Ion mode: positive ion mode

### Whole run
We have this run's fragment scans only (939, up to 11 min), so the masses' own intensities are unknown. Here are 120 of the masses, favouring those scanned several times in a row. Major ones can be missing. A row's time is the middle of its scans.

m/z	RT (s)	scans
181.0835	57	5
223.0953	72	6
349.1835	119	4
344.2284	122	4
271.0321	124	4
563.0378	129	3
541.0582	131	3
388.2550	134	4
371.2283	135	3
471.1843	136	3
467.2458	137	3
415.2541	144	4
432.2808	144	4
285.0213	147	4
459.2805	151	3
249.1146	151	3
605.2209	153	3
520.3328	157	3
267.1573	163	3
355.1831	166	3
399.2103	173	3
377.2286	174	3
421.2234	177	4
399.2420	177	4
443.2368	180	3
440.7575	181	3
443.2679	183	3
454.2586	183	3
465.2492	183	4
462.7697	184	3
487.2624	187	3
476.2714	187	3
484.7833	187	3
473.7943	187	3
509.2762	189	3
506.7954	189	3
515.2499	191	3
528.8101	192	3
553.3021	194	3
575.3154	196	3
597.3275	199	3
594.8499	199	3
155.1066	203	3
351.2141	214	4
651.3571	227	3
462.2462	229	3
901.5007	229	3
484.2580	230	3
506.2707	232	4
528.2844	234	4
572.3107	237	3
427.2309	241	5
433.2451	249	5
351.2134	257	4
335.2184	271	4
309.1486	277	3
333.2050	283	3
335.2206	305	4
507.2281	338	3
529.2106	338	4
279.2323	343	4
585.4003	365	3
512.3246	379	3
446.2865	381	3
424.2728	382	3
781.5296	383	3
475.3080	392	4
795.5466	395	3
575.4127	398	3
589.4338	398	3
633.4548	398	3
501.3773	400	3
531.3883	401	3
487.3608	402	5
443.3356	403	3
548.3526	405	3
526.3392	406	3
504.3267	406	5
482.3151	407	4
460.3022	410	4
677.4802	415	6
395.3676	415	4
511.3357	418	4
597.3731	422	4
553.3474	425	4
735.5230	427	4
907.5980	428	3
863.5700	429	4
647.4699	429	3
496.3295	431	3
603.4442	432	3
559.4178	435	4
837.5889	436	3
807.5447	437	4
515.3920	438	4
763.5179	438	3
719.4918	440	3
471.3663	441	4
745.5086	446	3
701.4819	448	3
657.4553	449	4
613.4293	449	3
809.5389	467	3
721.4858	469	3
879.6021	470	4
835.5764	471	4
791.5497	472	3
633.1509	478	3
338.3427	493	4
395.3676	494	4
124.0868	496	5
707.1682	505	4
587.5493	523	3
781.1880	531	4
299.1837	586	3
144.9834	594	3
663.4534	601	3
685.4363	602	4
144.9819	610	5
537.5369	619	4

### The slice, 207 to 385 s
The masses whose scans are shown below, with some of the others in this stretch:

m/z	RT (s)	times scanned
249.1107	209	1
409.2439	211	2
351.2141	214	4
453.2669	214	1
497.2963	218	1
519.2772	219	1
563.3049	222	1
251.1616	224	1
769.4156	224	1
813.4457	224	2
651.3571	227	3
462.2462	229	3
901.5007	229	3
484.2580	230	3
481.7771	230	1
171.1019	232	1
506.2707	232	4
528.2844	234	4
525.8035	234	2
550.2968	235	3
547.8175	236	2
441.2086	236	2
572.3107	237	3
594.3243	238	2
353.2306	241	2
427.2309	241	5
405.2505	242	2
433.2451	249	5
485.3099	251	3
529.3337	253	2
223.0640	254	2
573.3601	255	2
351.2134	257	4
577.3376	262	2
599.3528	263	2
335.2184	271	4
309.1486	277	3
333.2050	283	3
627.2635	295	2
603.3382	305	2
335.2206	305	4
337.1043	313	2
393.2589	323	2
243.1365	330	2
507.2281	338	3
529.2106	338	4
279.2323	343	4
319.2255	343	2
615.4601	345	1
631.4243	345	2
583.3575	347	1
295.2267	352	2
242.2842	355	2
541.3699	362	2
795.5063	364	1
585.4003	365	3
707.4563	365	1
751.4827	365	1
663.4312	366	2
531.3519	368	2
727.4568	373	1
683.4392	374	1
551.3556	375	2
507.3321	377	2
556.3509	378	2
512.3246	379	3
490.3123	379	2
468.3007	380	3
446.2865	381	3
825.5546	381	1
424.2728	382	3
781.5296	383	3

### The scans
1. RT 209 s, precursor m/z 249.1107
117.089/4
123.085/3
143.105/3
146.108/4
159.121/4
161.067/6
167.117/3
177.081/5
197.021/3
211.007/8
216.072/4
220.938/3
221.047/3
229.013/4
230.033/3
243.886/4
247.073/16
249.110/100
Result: Best ion formula, uncertain: C12H18NaO4+. A better scan would help confirm this.

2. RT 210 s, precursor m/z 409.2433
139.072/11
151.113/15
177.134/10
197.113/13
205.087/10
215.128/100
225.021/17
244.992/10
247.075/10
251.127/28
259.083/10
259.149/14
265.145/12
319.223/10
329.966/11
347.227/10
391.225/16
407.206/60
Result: The ion is C19H37O9+. A better scan would help confirm this. Some main peaks are unassigned, so the spectrum may be mixed.

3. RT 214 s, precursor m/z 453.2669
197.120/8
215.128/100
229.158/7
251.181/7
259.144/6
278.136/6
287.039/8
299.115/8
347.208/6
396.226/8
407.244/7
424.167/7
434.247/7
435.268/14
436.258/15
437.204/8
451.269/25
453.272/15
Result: Best ion formula, uncertain: C21H41O10+. A better scan would help confirm this. (p = 0.71).
Assigned peaks: 453.272 precursor | 229.158 C16H21O+ | 215.128 C11H19O4+
Ranked candidates for C21H40O10 [M+H]+: O=C(O)CCCCCCCC(=O)OCCOCCOCCOCCOCCOCCO (in silico) 13% | something else 87%

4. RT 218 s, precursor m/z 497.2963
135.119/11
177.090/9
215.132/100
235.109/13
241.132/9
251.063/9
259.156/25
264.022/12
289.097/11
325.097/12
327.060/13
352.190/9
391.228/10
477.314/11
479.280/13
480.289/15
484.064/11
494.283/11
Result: Best ion formula, uncertain: C23H45O11+. A better scan would help confirm this. Some main peaks are unassigned, so the spectrum may be mixed.

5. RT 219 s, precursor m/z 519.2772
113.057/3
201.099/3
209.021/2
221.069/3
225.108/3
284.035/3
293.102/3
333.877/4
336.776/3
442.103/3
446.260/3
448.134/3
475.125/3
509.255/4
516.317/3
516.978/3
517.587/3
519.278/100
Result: The ion is C23H44NaO11+. Another ion of the same compound would help confirm this.

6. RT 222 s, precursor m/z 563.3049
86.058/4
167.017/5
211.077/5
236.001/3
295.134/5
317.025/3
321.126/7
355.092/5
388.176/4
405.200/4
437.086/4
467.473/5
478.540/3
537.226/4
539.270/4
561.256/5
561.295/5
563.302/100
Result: Best ion formula, uncertain: C25H48NaO12+. Another ion of the same compound would help confirm this.

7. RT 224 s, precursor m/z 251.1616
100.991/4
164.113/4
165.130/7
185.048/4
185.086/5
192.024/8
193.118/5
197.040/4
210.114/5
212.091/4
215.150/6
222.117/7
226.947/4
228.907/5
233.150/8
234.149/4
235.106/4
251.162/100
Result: Best ion formula, uncertain: C13H24NaO3+. A better scan would help confirm this.

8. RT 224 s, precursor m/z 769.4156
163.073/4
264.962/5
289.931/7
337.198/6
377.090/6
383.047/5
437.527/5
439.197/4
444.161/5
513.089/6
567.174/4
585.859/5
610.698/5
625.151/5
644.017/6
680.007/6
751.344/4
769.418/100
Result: Best ion formula, uncertain: C34H66NaO17+. Another ion of the same compound would help confirm this.

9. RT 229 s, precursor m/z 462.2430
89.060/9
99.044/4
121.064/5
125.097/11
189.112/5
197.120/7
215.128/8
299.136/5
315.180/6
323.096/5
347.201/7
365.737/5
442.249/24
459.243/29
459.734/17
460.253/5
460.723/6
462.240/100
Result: Fragments with one fitting formula: 99.044 C5H7O2+, 89.060 C4H9O2+. Commonly read as 89.060 (polyethylene glycol unit), though other structures fit.

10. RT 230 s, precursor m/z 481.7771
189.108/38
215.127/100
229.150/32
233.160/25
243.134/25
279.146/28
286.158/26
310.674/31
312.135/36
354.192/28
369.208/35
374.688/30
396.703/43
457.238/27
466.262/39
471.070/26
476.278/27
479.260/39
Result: Not annotated.

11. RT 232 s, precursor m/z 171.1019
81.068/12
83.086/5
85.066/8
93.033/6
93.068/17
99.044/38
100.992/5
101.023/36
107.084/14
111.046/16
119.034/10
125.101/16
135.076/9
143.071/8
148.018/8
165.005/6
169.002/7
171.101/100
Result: Likely formula C9H14O3 ([M+H]+, ion C9H15O3+).

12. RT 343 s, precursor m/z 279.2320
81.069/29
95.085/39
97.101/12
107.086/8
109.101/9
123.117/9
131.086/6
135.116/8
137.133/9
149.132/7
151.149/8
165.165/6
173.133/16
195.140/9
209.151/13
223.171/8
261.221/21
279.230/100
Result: The ion is C18H31O2+. (p = 1.00).
Assigned peaks: 279.230 precursor | 261.221 C18H29O+ (H2O lost) | 149.132 C11H17+ | 135.116 C10H15+ | 131.086 C10H11+ | 123.117 C9H15+ | 109.101 C8H13+ | 107.086 C8H11+ | 97.101 C7H13+ | 95.085 C7H11+ | 81.069 C6H9+

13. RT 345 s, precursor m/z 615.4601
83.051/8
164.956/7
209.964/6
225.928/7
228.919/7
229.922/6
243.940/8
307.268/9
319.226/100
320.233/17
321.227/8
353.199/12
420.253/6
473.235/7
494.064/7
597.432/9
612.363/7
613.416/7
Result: Best ion formula, uncertain: C36H64NaO6+. The call may need more than this one scan. (p = 0.65).
Assigned peaks: 321.227 C16H33O6+ | 320.233 C20H32O3+• | 319.226 C20H31O3+

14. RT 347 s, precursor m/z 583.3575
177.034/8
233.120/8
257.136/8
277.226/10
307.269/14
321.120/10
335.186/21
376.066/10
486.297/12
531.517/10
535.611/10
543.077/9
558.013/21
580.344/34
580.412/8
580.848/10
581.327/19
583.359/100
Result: Best ion formula, uncertain: C33H52NaO7+. A better scan would help confirm this.

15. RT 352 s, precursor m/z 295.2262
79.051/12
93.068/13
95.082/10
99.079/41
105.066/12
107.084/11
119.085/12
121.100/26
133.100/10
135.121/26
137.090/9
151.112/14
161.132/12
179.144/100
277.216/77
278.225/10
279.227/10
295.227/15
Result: The ion is C18H31O3+. A better scan would help confirm this. (p = 0.98).
Assigned peaks: 295.227 precursor | 278.225 C18H30O2+• | 277.216 C18H29O2+ (H2O lost) | 179.144 C12H19O+ | 161.132 C12H17+ | 151.112 C10H15O+ | 119.085 C9H11+

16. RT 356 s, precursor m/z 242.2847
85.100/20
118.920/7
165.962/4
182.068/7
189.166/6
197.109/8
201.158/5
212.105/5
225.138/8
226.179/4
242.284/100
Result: Best ion formula, uncertain: C16H36N+.

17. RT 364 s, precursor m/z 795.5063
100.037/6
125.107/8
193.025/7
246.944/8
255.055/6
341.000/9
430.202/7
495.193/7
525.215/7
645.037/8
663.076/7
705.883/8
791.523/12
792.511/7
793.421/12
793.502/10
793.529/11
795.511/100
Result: The ion is C38H76NaO15+. Another ion of the same compound would help confirm this.

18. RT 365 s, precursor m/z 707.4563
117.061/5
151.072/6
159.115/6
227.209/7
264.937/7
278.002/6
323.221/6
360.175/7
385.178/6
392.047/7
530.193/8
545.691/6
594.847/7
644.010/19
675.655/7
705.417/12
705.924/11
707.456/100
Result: Best ion formula, uncertain: C34H68NaO13+. A better scan would help confirm this.

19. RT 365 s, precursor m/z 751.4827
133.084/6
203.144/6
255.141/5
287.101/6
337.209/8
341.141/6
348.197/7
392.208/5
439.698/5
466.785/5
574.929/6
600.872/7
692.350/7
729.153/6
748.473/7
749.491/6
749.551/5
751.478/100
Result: Best ion formula, uncertain: C36H72NaO14+. A better scan would help confirm this.

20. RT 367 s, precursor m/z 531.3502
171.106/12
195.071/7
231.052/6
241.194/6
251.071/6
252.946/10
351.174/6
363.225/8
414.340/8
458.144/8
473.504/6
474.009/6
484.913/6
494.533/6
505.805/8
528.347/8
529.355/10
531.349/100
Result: The ion is C26H52NaO9+. Another ion of the same compound would help confirm this.

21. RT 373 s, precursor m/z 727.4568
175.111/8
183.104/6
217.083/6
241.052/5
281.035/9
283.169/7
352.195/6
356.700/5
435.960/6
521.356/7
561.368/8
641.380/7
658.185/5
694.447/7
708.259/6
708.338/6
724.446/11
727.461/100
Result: Best ion formula, uncertain: C37H68NaO12+. Another ion of the same compound would help confirm this.

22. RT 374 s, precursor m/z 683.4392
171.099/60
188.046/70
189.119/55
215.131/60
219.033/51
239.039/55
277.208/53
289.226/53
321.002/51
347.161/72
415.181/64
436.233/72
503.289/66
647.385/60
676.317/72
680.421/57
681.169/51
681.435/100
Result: Best ion formula, uncertain: C37H63O11+. A better scan would help confirm this.

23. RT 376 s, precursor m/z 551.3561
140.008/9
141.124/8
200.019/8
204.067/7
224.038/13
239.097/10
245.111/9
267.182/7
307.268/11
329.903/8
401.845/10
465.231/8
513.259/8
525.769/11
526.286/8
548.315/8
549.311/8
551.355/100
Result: Best ion formula, uncertain: C29H52NaO8+. Another ion of the same compound would help confirm this.

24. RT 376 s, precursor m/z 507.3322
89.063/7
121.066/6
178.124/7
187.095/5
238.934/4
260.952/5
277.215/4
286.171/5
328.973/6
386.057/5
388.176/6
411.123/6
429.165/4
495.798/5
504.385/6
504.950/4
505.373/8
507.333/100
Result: Best ion formula, uncertain: C29H47O7+. A better scan would help confirm this.

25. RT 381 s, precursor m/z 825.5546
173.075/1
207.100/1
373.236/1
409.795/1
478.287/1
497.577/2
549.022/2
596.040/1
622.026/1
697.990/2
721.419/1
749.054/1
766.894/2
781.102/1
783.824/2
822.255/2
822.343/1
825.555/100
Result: Best ion formula, uncertain: C40H82NaO15+. Another ion of the same compound would help confirm this.

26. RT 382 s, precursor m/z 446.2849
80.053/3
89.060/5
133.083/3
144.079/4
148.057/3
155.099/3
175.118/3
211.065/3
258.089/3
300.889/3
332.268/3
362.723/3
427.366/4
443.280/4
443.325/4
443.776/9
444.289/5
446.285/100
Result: Fragments with one fitting formula: 89.060 C4H9O2+. Commonly read as 89.060 (polyethylene glycol unit), though other structures fit.

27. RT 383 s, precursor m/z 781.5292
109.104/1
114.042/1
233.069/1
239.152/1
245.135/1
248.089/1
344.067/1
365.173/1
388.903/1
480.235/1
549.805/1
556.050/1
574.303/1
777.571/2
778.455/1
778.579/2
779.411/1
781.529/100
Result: Best ion formula, uncertain: C38H78NaO14+. Another ion of the same compound would help confirm this.

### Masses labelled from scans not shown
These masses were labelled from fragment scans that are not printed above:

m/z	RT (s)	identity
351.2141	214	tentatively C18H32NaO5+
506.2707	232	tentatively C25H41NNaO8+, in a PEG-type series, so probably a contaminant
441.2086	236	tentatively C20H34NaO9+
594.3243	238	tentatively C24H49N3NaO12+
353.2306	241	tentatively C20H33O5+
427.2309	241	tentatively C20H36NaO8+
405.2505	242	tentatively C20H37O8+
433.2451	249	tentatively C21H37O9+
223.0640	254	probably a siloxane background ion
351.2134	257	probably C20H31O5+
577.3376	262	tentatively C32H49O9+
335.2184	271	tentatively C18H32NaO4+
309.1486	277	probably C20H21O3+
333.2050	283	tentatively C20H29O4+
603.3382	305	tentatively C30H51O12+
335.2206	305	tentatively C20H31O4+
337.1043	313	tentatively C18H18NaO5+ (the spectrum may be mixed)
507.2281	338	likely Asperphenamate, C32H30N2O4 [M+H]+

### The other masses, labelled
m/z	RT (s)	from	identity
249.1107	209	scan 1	tentatively C12H18NaO4+
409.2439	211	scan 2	probably C19H37O9+ (the spectrum may be mixed)
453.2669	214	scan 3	tentatively C21H41O10+
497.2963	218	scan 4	tentatively C23H45O11+ (the spectrum may be mixed)
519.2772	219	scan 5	probably C23H44NaO11+
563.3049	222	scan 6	tentatively C25H48NaO12+
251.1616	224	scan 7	tentatively C13H24NaO3+
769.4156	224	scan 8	tentatively C34H66NaO17+
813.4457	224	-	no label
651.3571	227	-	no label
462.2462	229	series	probably an ethoxylated polymer, in a series 44.026 Da apart in neutral mass
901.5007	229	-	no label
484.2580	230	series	probably an ethoxylated polymer, in a series 44.026 Da apart in neutral mass
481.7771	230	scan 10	no label
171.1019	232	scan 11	probably C9H14O3 [M+H]+
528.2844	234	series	probably an ethoxylated polymer, in a series 44.026 Da apart in neutral mass
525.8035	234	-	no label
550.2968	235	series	probably an ethoxylated polymer, in a series 44.026 Da apart in neutral mass
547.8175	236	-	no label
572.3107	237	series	probably an ethoxylated polymer, in a series 44.026 Da apart in neutral mass
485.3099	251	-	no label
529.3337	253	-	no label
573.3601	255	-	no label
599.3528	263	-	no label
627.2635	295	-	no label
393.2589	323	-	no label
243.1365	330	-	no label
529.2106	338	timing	probably [M+Na]+ of the molecule that gives 507.2281 (likely Asperphenamate)
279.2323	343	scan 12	C18H31O2+
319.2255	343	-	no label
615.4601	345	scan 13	tentatively C36H64NaO6+
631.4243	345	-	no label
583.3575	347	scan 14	tentatively C33H52NaO7+
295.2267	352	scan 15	probably C18H31O3+
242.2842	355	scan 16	tentatively C16H36N+
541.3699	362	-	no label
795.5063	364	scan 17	probably C38H76NaO15+
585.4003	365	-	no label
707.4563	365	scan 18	tentatively C34H68NaO13+
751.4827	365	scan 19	tentatively C36H72NaO14+
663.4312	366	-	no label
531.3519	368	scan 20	probably C26H52NaO9+
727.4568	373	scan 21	tentatively C37H68NaO12+
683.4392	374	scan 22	tentatively C37H63O11+
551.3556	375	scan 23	tentatively C29H52NaO8+
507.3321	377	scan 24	tentatively C29H47O7+
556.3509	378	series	probably an ethoxylated polymer, in a series 44.026 Da apart in neutral mass
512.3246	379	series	probably an ethoxylated polymer, in a series 44.026 Da apart in neutral mass
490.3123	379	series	probably an ethoxylated polymer, in a series 44.026 Da apart in neutral mass
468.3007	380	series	probably an ethoxylated polymer, in a series 44.026 Da apart in neutral mass
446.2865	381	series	probably an ethoxylated polymer, in a series 44.026 Da apart in neutral mass
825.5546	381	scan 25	tentatively C40H82NaO15+
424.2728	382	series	probably an ethoxylated polymer, in a series 44.026 Da apart in neutral mass
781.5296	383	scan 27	tentatively C38H78NaO14+

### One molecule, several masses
- At 338 s, 2 masses probably come from one molecule, likely Asperphenamate (C32H30N2O4): 507.2281 [M+H]+ and 529.2106 [M+Na]+.